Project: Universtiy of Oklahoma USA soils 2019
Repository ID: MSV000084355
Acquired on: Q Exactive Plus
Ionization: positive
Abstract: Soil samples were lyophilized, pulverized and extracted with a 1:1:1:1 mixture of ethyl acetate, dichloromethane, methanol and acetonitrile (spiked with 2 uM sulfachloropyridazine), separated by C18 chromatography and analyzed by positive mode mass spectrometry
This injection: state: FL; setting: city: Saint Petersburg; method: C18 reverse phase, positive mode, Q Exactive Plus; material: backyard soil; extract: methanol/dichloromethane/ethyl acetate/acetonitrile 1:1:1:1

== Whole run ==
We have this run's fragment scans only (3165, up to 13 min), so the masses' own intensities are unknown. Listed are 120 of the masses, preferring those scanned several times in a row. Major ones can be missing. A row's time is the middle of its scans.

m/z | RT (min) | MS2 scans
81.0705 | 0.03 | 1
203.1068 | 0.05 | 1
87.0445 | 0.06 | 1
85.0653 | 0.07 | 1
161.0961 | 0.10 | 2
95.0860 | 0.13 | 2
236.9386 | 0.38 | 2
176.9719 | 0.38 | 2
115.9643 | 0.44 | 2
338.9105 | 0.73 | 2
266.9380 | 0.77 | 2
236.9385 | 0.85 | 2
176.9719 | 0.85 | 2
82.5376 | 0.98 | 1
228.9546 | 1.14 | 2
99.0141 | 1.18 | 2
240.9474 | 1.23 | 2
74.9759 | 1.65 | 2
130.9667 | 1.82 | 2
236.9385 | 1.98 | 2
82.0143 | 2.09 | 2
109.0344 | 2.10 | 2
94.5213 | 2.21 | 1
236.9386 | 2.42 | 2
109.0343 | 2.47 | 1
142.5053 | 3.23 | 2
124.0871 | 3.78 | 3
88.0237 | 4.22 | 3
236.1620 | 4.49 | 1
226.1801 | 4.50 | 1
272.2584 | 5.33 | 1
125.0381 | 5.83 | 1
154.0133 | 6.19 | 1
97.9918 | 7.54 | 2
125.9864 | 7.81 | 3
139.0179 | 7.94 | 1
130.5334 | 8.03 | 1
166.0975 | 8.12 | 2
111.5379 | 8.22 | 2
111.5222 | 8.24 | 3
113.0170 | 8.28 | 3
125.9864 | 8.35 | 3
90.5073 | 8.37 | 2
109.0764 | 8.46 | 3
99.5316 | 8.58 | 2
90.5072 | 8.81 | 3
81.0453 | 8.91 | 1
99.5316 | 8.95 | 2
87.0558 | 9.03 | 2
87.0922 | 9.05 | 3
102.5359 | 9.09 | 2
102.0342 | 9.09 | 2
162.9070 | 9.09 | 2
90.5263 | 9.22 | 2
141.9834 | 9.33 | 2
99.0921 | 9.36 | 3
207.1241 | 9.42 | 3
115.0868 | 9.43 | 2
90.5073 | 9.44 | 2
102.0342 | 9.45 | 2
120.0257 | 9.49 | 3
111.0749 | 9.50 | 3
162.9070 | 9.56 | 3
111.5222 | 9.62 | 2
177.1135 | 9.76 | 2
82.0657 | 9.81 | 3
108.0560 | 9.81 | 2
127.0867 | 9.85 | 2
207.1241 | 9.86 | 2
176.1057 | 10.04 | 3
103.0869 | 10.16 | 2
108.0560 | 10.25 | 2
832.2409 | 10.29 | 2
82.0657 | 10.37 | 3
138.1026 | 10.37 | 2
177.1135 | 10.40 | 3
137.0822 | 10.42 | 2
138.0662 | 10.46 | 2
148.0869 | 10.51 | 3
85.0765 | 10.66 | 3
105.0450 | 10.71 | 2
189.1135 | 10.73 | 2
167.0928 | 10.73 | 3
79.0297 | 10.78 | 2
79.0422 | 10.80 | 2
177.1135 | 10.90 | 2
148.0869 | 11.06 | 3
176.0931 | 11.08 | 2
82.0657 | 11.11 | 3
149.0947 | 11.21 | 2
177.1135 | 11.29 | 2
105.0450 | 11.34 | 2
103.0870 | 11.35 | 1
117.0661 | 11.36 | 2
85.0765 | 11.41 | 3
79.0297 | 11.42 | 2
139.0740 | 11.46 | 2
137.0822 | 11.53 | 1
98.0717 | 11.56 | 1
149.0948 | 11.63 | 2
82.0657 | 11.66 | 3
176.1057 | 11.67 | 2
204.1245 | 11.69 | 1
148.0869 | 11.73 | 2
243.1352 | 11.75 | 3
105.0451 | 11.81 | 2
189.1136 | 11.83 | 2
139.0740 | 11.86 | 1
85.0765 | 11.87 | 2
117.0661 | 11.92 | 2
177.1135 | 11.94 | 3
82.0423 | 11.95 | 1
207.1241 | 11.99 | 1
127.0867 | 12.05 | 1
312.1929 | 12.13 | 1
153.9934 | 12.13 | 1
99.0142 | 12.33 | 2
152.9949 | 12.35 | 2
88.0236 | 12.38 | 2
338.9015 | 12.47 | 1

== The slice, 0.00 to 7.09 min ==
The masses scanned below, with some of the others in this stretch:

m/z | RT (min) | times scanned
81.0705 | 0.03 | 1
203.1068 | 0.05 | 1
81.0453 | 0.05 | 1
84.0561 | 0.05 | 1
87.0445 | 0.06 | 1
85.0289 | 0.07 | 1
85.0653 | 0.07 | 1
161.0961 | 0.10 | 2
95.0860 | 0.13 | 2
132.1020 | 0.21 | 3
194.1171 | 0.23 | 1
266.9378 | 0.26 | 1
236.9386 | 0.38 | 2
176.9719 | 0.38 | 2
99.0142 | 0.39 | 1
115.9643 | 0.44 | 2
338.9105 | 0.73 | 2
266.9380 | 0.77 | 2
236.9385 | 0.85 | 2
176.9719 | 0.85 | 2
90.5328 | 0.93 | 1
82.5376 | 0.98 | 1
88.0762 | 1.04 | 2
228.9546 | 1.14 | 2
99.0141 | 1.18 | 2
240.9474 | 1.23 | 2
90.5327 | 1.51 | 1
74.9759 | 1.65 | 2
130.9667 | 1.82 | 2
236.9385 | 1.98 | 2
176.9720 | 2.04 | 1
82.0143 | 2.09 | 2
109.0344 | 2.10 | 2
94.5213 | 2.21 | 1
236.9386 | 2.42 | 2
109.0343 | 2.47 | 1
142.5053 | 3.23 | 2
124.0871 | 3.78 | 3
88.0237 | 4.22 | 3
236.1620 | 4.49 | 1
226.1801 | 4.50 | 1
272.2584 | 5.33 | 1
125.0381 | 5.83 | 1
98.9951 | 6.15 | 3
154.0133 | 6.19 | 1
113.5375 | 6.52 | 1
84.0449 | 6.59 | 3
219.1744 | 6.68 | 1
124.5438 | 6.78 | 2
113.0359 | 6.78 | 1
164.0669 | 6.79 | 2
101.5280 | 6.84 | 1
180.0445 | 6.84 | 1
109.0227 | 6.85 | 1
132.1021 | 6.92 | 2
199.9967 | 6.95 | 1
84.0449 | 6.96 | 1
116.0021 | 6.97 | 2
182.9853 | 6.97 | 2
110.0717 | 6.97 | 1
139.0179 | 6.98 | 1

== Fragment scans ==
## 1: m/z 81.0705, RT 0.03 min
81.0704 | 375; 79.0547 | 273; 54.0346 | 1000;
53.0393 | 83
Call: Small ions: 79.0547 C6H7+, 53.0393 C4H5+.

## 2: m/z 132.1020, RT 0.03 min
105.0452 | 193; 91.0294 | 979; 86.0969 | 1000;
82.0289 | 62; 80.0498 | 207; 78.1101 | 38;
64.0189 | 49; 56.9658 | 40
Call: Likely formula C6H13NO2 ([M+H]+, ion C6H14NO2+). Likely class: Carboxylic acids and derivatives.
Fragment ions: 80.0498 = C5H6N+; 86.0969 = C5H12N+ (CH2O2 lost)
Ranked candidates for C6H13NO2 [M+H]+: Leucine, CC(C)CC(N)C(=O)O 0.22; Norleucine, CCCCC(N)C(=O)O 0.15; Isoleucine, CCC(C)C(N)C(=O)O 0.07; not listed 0.56

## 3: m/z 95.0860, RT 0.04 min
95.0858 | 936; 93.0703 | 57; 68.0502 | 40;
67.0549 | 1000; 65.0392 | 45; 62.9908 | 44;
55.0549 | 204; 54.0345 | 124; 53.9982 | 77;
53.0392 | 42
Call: The ion is C7H11+.
Fragment ions: 53.0392 = C4H5+ (C3H6 lost); 55.0549 = C4H7+ (C3H4 lost); 65.0392 = C5H5+ (C2H6 lost); 67.0549 = C5H7+ (C2H4 lost); 95.0858 = C7H11+ (precursor)
Ranked candidates for C7H12O [M+H-H2O]+: 2E,4Z-Heptadien-1-ol, CCC=CC=CCO 0.13; not listed 0.87

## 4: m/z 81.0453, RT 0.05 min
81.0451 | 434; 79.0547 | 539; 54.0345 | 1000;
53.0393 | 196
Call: Likely formula C4H4N2 ([M+H]+, ion C4H5N2+).
Fragment ions: 54.0345 = C3H4N+ (HCN lost); 81.0451 = C4H5N2+ (precursor)
Ranked candidates for C4H4N2 [M+H]+: Pyrazine, c1cnccn1 0.15; Pyrimidine, c1cncnc1 0.15; Pyridazine, c1ccnnc1 0.05; not listed 0.65

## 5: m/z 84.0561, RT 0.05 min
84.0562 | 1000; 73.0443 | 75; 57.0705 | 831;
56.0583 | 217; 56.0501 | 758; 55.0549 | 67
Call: Ion formula probably C3H6N3+. A better scan would help confirm this.

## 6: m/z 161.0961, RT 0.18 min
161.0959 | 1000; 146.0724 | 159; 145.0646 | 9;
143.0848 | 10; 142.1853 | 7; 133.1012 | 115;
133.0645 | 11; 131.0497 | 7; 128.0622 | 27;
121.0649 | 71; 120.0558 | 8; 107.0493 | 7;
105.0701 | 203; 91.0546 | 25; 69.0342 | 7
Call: The ion is C11H13O+.
Fragment ions: 91.0546 = C7H7+ (C4H6O lost); 105.0701 = C8H9+ (C3H4O lost); 121.0649 = C8H9O+ (C3H4 lost); 128.0622 = C10H8+•; 133.0645 = C9H9O+ (C2H4 lost); 133.1012 = C10H13+ (CO lost); 145.0646 = C10H9O+ (CH4 lost); 146.0724 = C10H10O+•; 161.0959 = C11H13O+ (precursor)
Ranked candidates: 2,8-dimethyl-3,4-dihydro-2H-chromen-4-ol, Cc1cccc2c1OC(C)CC2O as [M+H-H2O]+ 0.04; 2,6-dimethyl-2H-chromene, Cc1ccc2c(c1)C=CC(C)O2 as [M+H]+ 0.03; 2,7-dimethyl-2H-chromene, Cc1ccc2c(c1)OC(C)C=C2 as [M+H]+ 0.03; Cc1ccc2c(c1)C(O)C(C)CO2 as [M+H-H2O]+ (in silico) 0.03; not listed 0.87

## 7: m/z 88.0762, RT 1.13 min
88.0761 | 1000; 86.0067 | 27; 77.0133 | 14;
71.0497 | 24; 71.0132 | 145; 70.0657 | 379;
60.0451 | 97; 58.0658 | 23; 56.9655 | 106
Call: Likely formula C4H9NO ([M+H]+, ion C4H10NO+).
Fragment ions: 58.0658 = C3H8N+ (CH2O lost); 60.0451 = C2H6NO+ (C2H4 lost); 70.0657 = C4H8N+ (H2O lost); 71.0497 = C4H7O+ (NH3 lost); 88.0761 = C4H10NO+ (precursor)
Ranked candidates for C4H9NO [M+H]+: N-ethylacetamide, CCNC(C)=O 0.43; 3-methylazetidin-2-ol, CC1CNC1O 0.06; 1-methylazetidin-2-ol, CN1CCC1O 0.06; 2-methylazetidin-2-ol, CC1(O)CCN1 0.04; not listed 0.41

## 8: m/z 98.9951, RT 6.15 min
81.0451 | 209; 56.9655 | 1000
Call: Reads as inorganic or metal-containing ion. A better scan would help confirm this.

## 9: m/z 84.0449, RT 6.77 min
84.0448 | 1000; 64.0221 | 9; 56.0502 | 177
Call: Ion formula probably C4H6NO+.
Fragment ions: 56.0502 = C3H6N+ (CO lost); 84.0448 = C4H6NO+ (precursor)

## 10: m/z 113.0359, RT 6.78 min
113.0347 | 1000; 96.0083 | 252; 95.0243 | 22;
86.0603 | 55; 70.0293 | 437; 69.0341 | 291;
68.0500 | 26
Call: Tentatively Uracil, O=c1cc[nH]c(=O)[nH]1 (C4H4N2O2, [M+H]+).
Fragment ions: 70.0293 = C3H4NO+ (HNCO lost); 95.0243 = C4H3N2O+ (H2O lost); 96.0083 = C4H2NO2+ (NH3 lost); 113.0347 = C4H5N2O2+ (precursor)
Ranked candidates for C4H4N2O2 [M+H]+: Uracil, O=c1cc[nH]c(=O)[nH]1 0.52; not listed 0.48

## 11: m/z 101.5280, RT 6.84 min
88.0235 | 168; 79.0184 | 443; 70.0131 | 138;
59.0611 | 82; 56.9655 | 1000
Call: Not annotated.

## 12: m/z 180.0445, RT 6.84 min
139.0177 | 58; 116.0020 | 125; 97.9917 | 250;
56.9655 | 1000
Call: Probably not a sample metabolite as such: calcium adduct ion, CaC6H10N3O+.

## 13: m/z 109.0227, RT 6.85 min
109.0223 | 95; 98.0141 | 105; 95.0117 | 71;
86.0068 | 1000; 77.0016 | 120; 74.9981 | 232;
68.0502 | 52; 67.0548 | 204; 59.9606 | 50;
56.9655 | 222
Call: Unassigned.

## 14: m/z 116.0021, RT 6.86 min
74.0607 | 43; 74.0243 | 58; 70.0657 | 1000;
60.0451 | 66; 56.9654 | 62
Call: No confident match or formula.

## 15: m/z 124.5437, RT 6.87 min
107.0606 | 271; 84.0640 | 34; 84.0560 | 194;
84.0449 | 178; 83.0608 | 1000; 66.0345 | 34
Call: No confident match or formula.

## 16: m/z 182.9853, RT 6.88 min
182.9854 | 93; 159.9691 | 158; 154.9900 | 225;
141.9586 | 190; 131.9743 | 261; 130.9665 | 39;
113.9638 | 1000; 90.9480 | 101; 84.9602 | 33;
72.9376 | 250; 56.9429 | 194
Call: Reads as inorganic or metal-containing ion.

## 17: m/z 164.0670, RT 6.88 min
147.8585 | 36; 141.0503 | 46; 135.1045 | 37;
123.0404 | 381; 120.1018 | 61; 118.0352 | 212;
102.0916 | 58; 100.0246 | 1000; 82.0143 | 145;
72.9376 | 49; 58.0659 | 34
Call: Probably not a sample metabolite as such: magnesium adduct ion, MgC6H10N3O+.

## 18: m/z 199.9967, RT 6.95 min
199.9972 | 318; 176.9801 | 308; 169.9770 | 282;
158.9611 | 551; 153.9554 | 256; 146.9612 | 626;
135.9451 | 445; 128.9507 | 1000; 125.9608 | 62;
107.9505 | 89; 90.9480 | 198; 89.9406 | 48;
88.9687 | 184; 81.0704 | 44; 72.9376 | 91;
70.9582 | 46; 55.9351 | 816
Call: Reads as inorganic or metal-containing ion.

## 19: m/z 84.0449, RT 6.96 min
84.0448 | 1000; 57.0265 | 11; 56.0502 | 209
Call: The ion is C4H6NO+. A better scan would help confirm this.
Fragment ions: 56.0502 = C3H6N+ (CO lost); 84.0448 = C4H6NO+ (precursor)

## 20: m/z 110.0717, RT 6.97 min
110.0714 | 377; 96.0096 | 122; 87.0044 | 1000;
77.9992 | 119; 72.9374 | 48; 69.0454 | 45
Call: Ion formula probably C5H8N3+. A better scan would help confirm this. Some main peaks are unassigned, so the spectrum may be mixed.

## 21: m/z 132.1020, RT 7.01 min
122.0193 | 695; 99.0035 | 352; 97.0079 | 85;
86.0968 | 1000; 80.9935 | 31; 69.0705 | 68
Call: Likely formula C6H13NO2 ([M+H]+, ion C6H14NO2+). Some main peaks are unassigned, so the spectrum may be mixed.

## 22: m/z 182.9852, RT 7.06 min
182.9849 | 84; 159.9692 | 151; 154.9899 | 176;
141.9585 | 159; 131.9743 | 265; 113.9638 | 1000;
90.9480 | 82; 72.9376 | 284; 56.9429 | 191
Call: Reads as inorganic or metal-containing ion.

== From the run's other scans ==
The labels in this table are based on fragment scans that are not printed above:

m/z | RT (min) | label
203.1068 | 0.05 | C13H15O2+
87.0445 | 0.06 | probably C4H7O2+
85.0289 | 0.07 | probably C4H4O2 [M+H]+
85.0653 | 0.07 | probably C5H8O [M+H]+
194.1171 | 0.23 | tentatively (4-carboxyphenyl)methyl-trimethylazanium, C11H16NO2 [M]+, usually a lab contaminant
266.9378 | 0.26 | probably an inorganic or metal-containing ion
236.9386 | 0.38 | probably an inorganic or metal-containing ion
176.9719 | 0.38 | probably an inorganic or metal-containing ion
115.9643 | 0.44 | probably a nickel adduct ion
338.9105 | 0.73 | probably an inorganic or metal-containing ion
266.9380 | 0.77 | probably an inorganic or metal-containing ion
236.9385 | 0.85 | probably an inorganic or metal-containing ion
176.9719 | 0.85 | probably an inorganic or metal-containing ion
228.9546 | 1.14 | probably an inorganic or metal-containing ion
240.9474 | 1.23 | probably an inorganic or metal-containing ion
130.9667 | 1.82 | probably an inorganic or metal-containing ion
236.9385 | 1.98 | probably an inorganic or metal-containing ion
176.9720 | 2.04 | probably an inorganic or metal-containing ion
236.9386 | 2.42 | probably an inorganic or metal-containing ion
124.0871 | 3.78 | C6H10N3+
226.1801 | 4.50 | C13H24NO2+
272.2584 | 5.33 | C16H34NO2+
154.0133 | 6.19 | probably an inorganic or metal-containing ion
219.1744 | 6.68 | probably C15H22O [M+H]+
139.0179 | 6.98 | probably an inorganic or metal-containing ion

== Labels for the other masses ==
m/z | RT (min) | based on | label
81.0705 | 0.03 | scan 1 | unknown
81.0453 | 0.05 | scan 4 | probably C4H4N2 [M+H]+
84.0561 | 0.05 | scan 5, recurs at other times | tentatively C3H6N3+ (perhaps background, or a peak's tail)
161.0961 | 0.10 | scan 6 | C11H13O+
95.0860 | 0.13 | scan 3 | C7H11+
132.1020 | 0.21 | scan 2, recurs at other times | probably C6H13NO2 [M+H]+ (perhaps background, or a peak's tail)
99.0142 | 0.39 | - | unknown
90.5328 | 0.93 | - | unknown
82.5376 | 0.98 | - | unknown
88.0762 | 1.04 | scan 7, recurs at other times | probably C4H9NO [M+H]+ (perhaps background, or a peak's tail)
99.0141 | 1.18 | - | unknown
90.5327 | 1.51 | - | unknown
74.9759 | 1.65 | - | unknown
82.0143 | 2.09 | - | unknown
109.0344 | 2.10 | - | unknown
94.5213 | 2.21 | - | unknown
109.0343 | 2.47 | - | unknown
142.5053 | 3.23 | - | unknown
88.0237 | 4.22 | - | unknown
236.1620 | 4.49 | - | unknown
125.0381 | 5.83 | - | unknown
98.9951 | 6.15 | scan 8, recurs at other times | probably an inorganic or metal-containing ion (perhaps background, or a peak's tail)
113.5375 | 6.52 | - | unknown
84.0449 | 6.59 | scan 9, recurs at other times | tentatively C4H6NO+ (perhaps background, or a peak's tail)
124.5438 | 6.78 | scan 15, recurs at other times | unknown (perhaps background, or a peak's tail)
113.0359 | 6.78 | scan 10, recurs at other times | tentatively Uracil, C4H4N2O2 [M+H]+ (perhaps background, or a peak's tail)
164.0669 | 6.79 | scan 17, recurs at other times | probably a magnesium adduct ion (perhaps background, or a peak's tail)
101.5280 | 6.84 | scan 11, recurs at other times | unknown (perhaps background, or a peak's tail)
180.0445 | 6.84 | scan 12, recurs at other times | probably a calcium adduct ion (perhaps background, or a peak's tail)
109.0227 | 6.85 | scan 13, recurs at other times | unknown (perhaps background, or a peak's tail)
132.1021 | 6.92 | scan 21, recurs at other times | probably C6H13NO2 [M+H]+ (the spectrum may be mixed) (perhaps background, or a peak's tail)
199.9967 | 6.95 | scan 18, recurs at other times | probably an inorganic or metal-containing ion (perhaps background, or a peak's tail)
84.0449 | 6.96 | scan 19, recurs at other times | probably C4H6NO+ (perhaps background, or a peak's tail)
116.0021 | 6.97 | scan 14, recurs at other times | unknown (perhaps background, or a peak's tail)
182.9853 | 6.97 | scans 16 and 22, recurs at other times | probably an inorganic or metal-containing ion (perhaps background, or a peak's tail)
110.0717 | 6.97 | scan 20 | tentatively C5H8N3+ (the spectrum may be mixed)